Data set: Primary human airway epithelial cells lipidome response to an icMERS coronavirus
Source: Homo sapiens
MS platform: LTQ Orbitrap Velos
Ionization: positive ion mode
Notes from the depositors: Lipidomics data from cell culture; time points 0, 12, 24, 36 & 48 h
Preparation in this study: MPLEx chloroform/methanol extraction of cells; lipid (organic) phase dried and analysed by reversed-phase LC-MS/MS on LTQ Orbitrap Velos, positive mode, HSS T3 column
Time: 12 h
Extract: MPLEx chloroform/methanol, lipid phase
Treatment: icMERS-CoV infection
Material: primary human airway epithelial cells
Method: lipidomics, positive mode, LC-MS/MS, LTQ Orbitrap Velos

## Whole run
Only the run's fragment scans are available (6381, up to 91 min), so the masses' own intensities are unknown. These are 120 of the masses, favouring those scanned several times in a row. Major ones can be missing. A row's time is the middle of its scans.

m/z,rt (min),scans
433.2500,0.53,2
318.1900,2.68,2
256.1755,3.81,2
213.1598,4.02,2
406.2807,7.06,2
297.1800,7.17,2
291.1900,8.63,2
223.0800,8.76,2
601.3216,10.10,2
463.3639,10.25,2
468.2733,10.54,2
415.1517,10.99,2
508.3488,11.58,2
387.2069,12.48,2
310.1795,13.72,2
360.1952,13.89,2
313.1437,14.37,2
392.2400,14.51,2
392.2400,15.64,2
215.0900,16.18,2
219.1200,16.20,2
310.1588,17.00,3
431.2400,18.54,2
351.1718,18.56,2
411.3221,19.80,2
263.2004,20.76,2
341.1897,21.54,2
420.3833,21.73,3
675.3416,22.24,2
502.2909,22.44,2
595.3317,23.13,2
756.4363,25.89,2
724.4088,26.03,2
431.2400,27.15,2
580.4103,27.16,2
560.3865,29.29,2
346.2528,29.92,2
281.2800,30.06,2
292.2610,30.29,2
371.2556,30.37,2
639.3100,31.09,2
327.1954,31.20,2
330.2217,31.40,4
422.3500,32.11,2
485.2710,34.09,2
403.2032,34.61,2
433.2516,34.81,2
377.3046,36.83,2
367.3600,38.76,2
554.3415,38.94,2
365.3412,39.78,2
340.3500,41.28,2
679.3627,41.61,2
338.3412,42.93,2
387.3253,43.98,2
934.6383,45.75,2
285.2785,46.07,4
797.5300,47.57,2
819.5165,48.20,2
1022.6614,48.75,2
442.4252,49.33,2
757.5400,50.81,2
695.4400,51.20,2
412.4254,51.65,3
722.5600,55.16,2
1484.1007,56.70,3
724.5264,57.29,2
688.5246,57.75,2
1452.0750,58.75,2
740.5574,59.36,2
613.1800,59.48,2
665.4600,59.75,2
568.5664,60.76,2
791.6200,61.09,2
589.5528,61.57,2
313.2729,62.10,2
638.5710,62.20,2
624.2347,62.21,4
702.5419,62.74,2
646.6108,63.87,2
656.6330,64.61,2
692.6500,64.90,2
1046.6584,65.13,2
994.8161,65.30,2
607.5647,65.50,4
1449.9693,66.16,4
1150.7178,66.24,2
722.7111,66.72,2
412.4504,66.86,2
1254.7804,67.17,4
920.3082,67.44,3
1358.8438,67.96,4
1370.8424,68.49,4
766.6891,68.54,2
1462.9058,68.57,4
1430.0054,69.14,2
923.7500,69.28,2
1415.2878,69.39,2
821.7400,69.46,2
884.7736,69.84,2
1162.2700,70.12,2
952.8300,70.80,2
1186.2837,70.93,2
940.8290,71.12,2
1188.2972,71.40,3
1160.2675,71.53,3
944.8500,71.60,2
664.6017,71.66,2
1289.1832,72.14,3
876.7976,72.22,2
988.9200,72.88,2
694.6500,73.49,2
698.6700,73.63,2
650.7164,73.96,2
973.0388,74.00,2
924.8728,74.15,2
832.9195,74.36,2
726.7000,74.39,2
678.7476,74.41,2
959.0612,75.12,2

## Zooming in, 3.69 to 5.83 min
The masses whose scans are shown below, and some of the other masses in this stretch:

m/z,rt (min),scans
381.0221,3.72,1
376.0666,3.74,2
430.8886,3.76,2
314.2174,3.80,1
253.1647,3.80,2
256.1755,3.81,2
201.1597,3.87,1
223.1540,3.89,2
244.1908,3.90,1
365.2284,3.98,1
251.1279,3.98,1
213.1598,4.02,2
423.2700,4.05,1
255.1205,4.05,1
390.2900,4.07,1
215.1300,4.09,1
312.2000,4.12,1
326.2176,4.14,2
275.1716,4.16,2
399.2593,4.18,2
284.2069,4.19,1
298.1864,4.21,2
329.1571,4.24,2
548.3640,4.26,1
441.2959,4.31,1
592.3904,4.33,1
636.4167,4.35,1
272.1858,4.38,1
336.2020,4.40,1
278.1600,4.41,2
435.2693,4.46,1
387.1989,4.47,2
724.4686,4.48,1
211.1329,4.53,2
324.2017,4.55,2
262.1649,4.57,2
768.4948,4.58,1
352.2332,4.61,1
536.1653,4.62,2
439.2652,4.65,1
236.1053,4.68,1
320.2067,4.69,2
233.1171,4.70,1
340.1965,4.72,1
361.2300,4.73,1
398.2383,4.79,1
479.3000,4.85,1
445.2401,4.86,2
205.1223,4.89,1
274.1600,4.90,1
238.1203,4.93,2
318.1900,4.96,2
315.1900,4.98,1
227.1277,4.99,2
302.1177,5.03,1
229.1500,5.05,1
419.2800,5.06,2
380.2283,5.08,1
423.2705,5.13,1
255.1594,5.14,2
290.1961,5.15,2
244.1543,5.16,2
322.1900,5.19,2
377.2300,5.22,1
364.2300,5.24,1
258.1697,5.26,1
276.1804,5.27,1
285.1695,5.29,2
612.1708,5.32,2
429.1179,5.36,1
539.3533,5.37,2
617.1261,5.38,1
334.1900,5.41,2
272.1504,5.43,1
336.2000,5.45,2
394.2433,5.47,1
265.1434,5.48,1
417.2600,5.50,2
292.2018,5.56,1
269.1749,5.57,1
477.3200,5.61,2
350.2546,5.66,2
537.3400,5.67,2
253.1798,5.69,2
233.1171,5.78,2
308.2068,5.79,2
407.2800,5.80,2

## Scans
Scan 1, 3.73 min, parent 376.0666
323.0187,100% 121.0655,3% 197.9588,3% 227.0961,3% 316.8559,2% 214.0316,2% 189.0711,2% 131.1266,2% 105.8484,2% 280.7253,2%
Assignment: Ranked ion formulas (unconfirmed): C12H19NNaO9S+, score 0.17. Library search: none.

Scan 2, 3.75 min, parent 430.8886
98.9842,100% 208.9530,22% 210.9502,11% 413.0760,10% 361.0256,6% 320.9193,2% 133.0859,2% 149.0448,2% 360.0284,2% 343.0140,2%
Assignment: Reads as inorganic or metal-containing ion.

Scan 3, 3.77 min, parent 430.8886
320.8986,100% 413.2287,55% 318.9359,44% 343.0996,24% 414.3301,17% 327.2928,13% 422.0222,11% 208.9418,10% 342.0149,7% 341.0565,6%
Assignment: Reads as inorganic or metal-containing ion. This scan alone may not settle the call.

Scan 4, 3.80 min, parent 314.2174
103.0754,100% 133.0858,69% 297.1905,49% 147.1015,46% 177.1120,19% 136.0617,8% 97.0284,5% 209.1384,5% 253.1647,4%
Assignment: [M+NH4]+ of C13H28O7; best candidate, uncertain: hexaethylene glycol monomethyl ether, COCCOCCOCCOCCOCCOCCO.
Candidates for C13H28O7 [M+NH4]+, with the chance of each: hexaethylene glycol monomethyl ether, COCCOCCOCCOCCOCCOCCO: 67%; something else: 33%
Peak assignments: 297.1905 = C13H29O7+; 253.1647 = C11H25O6+; 209.1384 = C9H21O5+; 147.1015 = C7H15O3+; 133.0858 = C6H13O3+; 103.0754 = C5H11O2+; 97.0284 = C5H5O2+

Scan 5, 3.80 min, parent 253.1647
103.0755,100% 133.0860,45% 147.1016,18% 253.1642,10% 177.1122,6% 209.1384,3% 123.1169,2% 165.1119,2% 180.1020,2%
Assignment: [M+H]+ of C11H24O6; best candidate, uncertain: 2,5,8,11,14-Pentaoxahexadecan-16-ol, COCCOCCOCCOCCOCCO. Likely class: Organooxygen compounds.
Candidates for C11H24O6 [M+H]+, with the chance of each: 2,5,8,11,14-Pentaoxahexadecan-16-ol, COCCOCCOCCOCCOCCO: 60%; something else: 40%
Peak assignments: 253.1642 = C11H25O6+ (precursor); 177.1122 = C8H17O4+; 147.1016 = C7H15O3+; 133.0860 = C6H13O3+; 103.0755 = C5H11O2+

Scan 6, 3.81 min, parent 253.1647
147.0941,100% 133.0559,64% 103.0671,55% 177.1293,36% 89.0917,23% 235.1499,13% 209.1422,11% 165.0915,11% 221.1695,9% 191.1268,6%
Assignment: The ion is C11H25O6+. This scan alone may not settle the call. Some main peaks are unassigned, so the spectrum may be mixed.

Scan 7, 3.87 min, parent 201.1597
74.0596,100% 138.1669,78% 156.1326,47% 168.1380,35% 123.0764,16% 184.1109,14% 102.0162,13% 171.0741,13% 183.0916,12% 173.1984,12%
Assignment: Ion formula probably C10H21N2O2+. Some main peaks are unassigned, so the spectrum may be mixed.

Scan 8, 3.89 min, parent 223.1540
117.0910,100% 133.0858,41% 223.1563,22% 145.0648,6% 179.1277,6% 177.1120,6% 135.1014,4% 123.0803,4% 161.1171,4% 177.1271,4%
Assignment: [M+H]+ of C10H22O5; best candidate, uncertain: 3,6,9,12-Tetraoxatetradecan-1-ol, CCOCCOCCOCCOCCO.
Candidates for C10H22O5 [M+H]+, with the chance of each: 3,6,9,12-Tetraoxatetradecan-1-ol, CCOCCOCCOCCOCCO: 68%; something else: 32%
Peak assignments: 223.1563 = C10H23O5+ (precursor); 179.1277 = C8H19O4+; 177.1120 = C8H17O4+; 161.1171 = C8H17O3+; 135.1014 = C6H15O3+; 133.0858 = C6H13O3+; 123.0803 = C8H11O+; 117.0910 = C6H13O2+

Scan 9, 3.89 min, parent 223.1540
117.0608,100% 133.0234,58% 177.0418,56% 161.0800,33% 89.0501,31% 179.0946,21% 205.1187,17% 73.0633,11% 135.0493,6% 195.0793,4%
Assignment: The ion is C10H23O5+. This scan alone may not settle the call. Some main peaks are unassigned, so the spectrum may be mixed.

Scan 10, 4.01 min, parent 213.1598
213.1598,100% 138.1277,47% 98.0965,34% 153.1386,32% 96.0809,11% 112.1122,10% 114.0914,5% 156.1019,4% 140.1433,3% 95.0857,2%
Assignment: Ion formula probably C11H21N2O2+.
Peak assignments: 213.1598 = C11H21N2O2+ (precursor); 156.1019 = C8H14NO2+; 153.1386 = C9H17N2+; 140.1433 = C9H18N+; 138.1277 = C9H16N+; 114.0914 = C6H12NO+; 112.1122 = C7H14N+; 98.0965 = C6H12N+; 96.0809 = C6H10N+; 95.0857 = C7H11+

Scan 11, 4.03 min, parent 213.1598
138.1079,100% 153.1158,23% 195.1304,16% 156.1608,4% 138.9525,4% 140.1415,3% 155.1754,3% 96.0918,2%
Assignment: Ion formula probably C11H21N2O2+. This scan alone may not settle the call. Some main peaks are unassigned, so the spectrum may be mixed.

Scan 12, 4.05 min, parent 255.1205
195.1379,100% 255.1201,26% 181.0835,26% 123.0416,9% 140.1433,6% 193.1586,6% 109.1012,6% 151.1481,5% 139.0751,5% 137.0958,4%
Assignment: Fragments with one fitting formula: 109.1012 C8H13+. Formula: undetermined. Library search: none.

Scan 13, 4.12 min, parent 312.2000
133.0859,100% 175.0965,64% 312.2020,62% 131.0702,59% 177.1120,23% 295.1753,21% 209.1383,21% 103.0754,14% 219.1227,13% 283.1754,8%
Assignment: [M+NH4]+ of C13H26O7; best candidate, uncertain: COCCOCCOCCOCCOCCC(=O)OC.
Candidates for C13H26O7 [M+NH4]+, with the chance of each: COCCOCCOCCOCCOCCC(=O)OC: 54%; COCCOCCOCCOCCOCCOCC=O: 5%; something else: 41%
Peak assignments: 312.2020 = C13H30NO7+ (precursor); 295.1753 = C13H27O7+; 283.1754 = C12H27O7+; 219.1227 = C10H19O5+; 209.1383 = C9H21O5+; 177.1120 = C8H17O4+; 133.0859 = C6H13O3+; 131.0702 = C6H11O3+; 103.0754 = C5H11O2+

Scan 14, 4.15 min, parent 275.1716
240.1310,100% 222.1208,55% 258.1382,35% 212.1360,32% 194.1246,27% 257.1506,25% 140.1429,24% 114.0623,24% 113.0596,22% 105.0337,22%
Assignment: Fragments with one fitting formula: 140.1429 C9H18N+. Formula: undetermined. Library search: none.

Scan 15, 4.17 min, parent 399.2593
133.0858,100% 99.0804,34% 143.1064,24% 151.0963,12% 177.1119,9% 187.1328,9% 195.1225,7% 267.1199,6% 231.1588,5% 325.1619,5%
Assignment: Ranked ion formulas (unconfirmed): C18H39O9+, score 0.38; C19H35N4O5+, score 0.14. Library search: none.

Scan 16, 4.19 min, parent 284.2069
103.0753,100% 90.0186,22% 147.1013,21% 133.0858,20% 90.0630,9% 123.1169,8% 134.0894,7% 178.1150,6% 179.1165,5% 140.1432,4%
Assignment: Ion formula probably C12H30NO6+.
Peak assignments: 147.1013 = C7H15O3+; 133.0858 = C6H13O3+; 123.1169 = C9H15+; 103.0753 = C5H11O2+

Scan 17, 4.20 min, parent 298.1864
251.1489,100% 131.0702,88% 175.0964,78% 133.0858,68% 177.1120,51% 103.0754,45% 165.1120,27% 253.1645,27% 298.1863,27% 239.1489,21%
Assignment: Precursor loses CH3NO to 253.1645. Ranked ion formulas (unconfirmed): C12H28NO7+, score 0.19. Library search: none.

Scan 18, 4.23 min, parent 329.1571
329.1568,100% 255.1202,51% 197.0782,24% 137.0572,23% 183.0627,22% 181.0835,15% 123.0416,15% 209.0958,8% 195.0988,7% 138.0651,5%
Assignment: Ranked ion formulas (unconfirmed): C14H26NaO7+, score 0.11. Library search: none.

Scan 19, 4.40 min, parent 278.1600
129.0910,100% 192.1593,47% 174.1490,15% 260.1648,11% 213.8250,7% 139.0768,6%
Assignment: Precursor loses C3H2O3 to 192.1593. Ranked ion formulas (unconfirmed): C12H24NO6+, score 0.42. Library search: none.

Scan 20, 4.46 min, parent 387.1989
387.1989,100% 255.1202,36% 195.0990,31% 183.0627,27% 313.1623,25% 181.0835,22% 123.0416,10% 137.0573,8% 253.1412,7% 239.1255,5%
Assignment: Ion C17H32NaO8+, likely [M+Na]+ of C17H32O8; structure open.
Peak assignments: 387.1989 = C17H32NaO8+ (precursor); 313.1623 = C14H26NaO6+; 255.1202 = C11H20NaO5+; 253.1412 = C12H22NaO4+; 239.1255 = C11H20NaO4+; 195.0990 = C9H16NaO3+; 183.0627 = C7H12NaO4+; 181.0835 = C8H14NaO3+; 137.0573 = C6H10NaO2+; 123.0416 = C5H8NaO2+

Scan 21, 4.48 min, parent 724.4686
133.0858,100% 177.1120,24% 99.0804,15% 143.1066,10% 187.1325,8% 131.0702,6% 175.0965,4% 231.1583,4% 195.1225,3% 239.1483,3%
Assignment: Ion formula probably C32H70NO16+.
Candidates for C32H66O16 [M+NH4]+, with the chance of each: OCCOCCOCCOCCOCCOCCOCCOCCCCOCCOCCOCCOCCOCCOCCOCCO (in silico): 16%; something else: 84%
Peak assignments: 187.1325 = C10H19O3+; 177.1120 = C8H17O4+; 143.1066 = C8H15O2+; 133.0858 = C6H13O3+; 131.0702 = C6H11O3+; 99.0804 = C6H11O+

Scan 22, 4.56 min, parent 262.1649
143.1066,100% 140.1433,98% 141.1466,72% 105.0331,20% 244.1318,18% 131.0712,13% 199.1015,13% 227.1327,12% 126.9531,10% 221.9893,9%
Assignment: Fragments with one fitting formula: 140.1433 C9H18N+, 131.0712 C6H11O3+. Formula: undetermined. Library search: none.

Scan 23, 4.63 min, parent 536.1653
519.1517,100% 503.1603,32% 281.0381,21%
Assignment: Reads as siloxane background ion. This scan alone may not settle the call.

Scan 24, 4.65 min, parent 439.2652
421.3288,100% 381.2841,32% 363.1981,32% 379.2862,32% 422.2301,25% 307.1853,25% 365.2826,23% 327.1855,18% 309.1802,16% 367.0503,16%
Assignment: Formula: undetermined. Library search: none.

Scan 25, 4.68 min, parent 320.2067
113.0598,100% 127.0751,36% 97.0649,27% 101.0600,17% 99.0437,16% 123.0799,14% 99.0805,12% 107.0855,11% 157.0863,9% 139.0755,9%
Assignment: Ion C15H30NO6+, likely [M+NH4]+ of C15H26O6; structure open.
Candidates for C15H26O6 [M+NH4]+, with the chance of each: CC1(C)OCC(C2OC(C)(C)OC2C2COC(C)(C)O2)O1: 10%; something else: 90%
Peak assignments: 157.0863 = C8H13O3+; 139.0755 = C8H11O2+; 127.0751 = C7H11O2+; 123.0799 = C8H11O+; 113.0598 = C6H9O2+; 107.0855 = C8H11+; 101.0600 = C5H9O2+; 99.0805 = C6H11O+; 99.0437 = C5H7O2+; 97.0649 = C6H9O+

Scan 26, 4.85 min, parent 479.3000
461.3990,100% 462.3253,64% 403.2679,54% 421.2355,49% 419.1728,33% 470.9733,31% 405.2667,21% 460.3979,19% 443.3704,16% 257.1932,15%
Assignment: Ion formula probably C27H43O7+. Some main peaks are unassigned, so the spectrum may be mixed.

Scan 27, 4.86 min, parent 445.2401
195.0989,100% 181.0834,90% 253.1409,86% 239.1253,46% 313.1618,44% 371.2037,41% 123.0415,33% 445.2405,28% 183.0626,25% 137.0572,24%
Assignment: Ion formula probably C20H38NaO9+.
Peak assignments: 445.2405 = C20H38NaO9+ (precursor); 371.2037 = C17H32NaO7+; 313.1618 = C14H26NaO6+; 253.1409 = C12H22NaO4+; 239.1253 = C11H20NaO4+; 195.0989 = C9H16NaO3+; 183.0626 = C7H12NaO4+; 181.0834 = C8H14NaO3+; 137.0572 = C6H10NaO2+; 123.0415 = C5H8NaO2+

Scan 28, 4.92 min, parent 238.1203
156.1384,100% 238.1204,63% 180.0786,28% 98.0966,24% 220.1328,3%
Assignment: Fragments with one fitting formula: 156.1384 C9H18NO+, 98.0966 C6H12N+. Ranked ion formulas (unconfirmed): C9H21NO4P+, score 0.24. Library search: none.

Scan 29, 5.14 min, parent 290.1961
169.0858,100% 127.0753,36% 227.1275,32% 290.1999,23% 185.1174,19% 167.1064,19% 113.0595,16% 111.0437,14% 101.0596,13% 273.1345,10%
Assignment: Ion formula probably C14H28NO5+.
Peak assignments: 227.1275 = C12H19O4+; 185.1174 = C10H17O3+; 127.0753 = C7H11O2+; 113.0595 = C6H9O2+; 111.0437 = C6H7O2+; 101.0596 = C5H9O2+

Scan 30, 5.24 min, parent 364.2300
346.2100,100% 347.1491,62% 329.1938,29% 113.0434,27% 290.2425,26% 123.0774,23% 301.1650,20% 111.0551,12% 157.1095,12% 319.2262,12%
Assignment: Precursor loses H2O + NH3 to 329.1938. Fragments with one fitting formula: 111.0551 C5H7N2O+. Formula: undetermined. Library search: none.

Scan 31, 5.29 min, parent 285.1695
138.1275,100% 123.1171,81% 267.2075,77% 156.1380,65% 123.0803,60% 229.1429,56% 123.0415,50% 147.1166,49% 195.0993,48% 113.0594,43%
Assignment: Precursor loses C6H10O5 to 123.1171. Fragments with one fitting formula: 147.1166 C11H15+, 138.1275 C9H16N+, 123.1171 C9H15+. Formula: undetermined. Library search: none.

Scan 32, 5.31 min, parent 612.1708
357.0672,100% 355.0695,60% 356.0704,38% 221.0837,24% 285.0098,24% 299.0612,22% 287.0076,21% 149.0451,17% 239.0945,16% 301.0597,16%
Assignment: Ion formula probably C30H30NO13+. Likely class: Carboxylic acids and derivatives. Another ion of the same compound would help confirm this.
Peak assignments: 357.0672 = C11H17O13+; 355.0695 = C18H13NO7+•; 301.0597 = C15H11NO6+•; 299.0612 = C9H15O11+; 285.0098 = C7H9O12+; 239.0945 = C15H13NO2+•; 221.0837 = C15H11NO+•; 149.0451 = C5H9O5+

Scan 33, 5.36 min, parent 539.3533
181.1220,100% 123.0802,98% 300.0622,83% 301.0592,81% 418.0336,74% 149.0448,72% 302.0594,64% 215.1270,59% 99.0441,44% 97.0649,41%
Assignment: Formula: undetermined. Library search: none.

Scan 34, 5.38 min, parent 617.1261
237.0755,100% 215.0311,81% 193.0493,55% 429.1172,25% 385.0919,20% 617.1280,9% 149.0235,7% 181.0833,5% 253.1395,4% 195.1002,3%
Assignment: [M+Na]+ of C30H26O13; best candidate, uncertain: O=C(O)c1ccc(C(=O)OCCOC(=O)c2ccc(C(=O)OCCOC(=O)c3ccc(C(=O)OCCO)cc3)cc2)cc1. Likely class: Carboxylic acids and derivatives.
Candidates for C30H26O13 [M+Na]+, with the chance of each: O=C(O)c1ccc(C(=O)OCCOC(=O)c2ccc(C(=O)OCCOC(=O)c3ccc(C(=O)OCCO)cc3)cc2)cc1: 67%; something else: 33%
Peak assignments: 617.1280 = C30H26NaO13+ (precursor); 385.0919 = C20H17O8+; 237.0755 = C12H13O5+; 215.0311 = C10H8NaO4+; 193.0493 = C10H9O4+; 181.0833 = C8H14NaO3+; 149.0235 = C8H5O3+

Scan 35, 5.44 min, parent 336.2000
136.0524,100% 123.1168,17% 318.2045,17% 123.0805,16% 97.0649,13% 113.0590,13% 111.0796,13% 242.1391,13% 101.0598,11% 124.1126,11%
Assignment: Ion formula probably C15H30NO7+. This spectrum alone may not be enough to confirm it.
Peak assignments: 242.1391 = C12H20NO4+; 136.0524 = C8H8O2+•; 123.1168 = C9H15+; 123.0805 = C8H11O+; 113.0590 = C6H9O2+; 111.0796 = C7H11O+; 101.0598 = C5H9O2+; 97.0649 = C6H9O+

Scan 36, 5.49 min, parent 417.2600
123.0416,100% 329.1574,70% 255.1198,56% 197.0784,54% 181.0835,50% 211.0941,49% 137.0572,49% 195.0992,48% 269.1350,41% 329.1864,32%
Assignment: Formula: undetermined. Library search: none.

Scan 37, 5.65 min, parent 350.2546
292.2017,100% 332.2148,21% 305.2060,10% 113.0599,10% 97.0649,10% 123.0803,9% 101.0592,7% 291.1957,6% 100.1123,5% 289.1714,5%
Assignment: Fragments with one fitting formula: 113.0599 C6H9O2+, 100.1123 C6H14N+. Formula: undetermined. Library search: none.

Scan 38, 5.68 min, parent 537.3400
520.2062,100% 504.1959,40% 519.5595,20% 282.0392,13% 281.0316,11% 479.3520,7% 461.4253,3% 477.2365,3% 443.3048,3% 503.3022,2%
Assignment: Reads as siloxane background ion. This scan alone may not settle the call.

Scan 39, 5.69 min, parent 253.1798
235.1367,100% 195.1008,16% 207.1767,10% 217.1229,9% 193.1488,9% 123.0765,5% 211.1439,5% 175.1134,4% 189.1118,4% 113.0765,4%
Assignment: Ion formula probably C15H25O3+. Some main peaks are unassigned, so the spectrum may be mixed.

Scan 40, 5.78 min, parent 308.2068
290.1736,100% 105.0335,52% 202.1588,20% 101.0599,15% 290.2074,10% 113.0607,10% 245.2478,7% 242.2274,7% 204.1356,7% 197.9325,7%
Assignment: Fragments with one fitting formula: 101.0599 C5H9O2+. Ranked ion formulas (unconfirmed): C14H30NO6+, score 0.17. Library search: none.

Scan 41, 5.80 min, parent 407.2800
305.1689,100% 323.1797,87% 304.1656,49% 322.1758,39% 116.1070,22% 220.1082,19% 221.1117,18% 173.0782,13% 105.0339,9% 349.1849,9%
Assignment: Formula: undetermined. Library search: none.

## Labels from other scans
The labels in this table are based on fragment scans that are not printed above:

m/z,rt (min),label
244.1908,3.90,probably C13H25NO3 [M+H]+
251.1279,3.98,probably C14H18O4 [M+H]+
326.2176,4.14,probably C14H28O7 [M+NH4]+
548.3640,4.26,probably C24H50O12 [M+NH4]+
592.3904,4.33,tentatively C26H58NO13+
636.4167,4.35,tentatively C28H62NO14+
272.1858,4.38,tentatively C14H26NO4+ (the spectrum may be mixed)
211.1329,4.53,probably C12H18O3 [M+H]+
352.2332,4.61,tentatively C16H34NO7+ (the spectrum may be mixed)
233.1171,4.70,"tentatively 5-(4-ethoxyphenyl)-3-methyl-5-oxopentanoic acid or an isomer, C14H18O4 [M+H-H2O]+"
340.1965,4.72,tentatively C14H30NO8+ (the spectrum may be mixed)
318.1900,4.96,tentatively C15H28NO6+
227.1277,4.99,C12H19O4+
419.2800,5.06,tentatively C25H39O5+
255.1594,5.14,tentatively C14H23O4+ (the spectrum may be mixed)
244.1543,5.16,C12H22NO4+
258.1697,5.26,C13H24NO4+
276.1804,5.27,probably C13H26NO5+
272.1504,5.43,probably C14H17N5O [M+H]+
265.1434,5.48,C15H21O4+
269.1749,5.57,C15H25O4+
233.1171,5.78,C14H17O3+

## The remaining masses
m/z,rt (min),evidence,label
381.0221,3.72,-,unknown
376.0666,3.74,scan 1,unknown
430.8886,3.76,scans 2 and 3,probably an inorganic or metal-containing ion
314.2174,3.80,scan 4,"tentatively hexaethylene glycol monomethyl ether, C13H28O7 [M+NH4]+, usually a lab contaminant"
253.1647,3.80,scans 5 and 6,"tentatively 2,5,8,11,14-Pentaoxahexadecan-16-ol, C11H24O6 [M+H]+, usually a lab contaminant"
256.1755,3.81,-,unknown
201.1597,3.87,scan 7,tentatively C10H21N2O2+ (the spectrum may be mixed)
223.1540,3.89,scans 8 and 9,"tentatively 3,6,9,12-Tetraoxatetradecan-1-ol, C10H22O5 [M+H]+, usually a lab contaminant"
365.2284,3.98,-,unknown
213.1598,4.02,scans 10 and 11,tentatively C11H21N2O2+
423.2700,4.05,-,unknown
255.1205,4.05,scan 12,unknown
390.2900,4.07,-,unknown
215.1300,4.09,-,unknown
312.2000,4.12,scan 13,"tentatively COCCOCCOCCOCCOCCC(=O)OC, C13H26O7 [M+NH4]+, usually a lab contaminant"
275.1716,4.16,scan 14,unknown
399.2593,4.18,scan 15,unknown
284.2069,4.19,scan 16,tentatively C12H30NO6+
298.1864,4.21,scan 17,unknown
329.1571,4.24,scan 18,unknown
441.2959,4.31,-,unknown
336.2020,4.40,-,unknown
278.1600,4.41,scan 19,unknown
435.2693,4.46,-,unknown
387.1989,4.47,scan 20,probably C17H32O8 [M+Na]+
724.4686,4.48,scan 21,tentatively C32H70NO16+
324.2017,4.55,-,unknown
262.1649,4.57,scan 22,unknown
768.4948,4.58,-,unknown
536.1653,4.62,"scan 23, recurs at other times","probably a siloxane background ion (perhaps background, or a peak's tail)"
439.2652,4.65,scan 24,unknown
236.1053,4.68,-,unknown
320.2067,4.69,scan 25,probably C15H26O6 [M+NH4]+
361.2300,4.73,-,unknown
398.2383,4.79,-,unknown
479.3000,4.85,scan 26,tentatively C27H43O7+ (the spectrum may be mixed)
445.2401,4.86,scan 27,tentatively C20H38NaO9+
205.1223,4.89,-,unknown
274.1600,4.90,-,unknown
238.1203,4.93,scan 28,unknown
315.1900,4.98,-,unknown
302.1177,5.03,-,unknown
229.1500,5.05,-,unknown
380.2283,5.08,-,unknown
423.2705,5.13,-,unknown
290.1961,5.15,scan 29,tentatively C14H28NO5+
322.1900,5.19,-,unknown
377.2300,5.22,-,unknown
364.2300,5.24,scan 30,unknown
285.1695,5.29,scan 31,unknown
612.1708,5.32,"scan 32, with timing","probably [M+NH4]+ of the molecule that gives 617.1261 (C30H26O13), usually a lab contaminant"
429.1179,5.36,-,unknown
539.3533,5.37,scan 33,unknown
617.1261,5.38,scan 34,"tentatively O=C(O)c1ccc(C(=O)OCCOC(=O)c2ccc(C(=O)OCCOC(=O)c3ccc(C(=O)OCCO)cc3)cc2)cc1, C30H26O13 [M+Na]+, usually a lab contaminant"
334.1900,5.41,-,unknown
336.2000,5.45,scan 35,tentatively C15H30NO7+
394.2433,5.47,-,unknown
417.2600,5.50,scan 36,unknown
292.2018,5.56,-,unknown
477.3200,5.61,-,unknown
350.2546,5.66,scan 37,unknown
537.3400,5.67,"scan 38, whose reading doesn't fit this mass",unknown
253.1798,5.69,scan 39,tentatively C15H25O3+ (the spectrum may be mixed)
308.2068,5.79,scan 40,unknown
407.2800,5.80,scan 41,unknown

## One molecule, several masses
- At 5.38 min, 2 masses probably come from one molecule, tentatively O=C(O)c1ccc(C(=O)OCCOC(=O)c2ccc(C(=O)OCCOC(=O)c3ccc(C(=O)OCCO)cc3)cc2)cc1 (C30H26O13), usually a lab contaminant: 617.1261 [M+Na]+ and 612.1708 [M+NH4]+.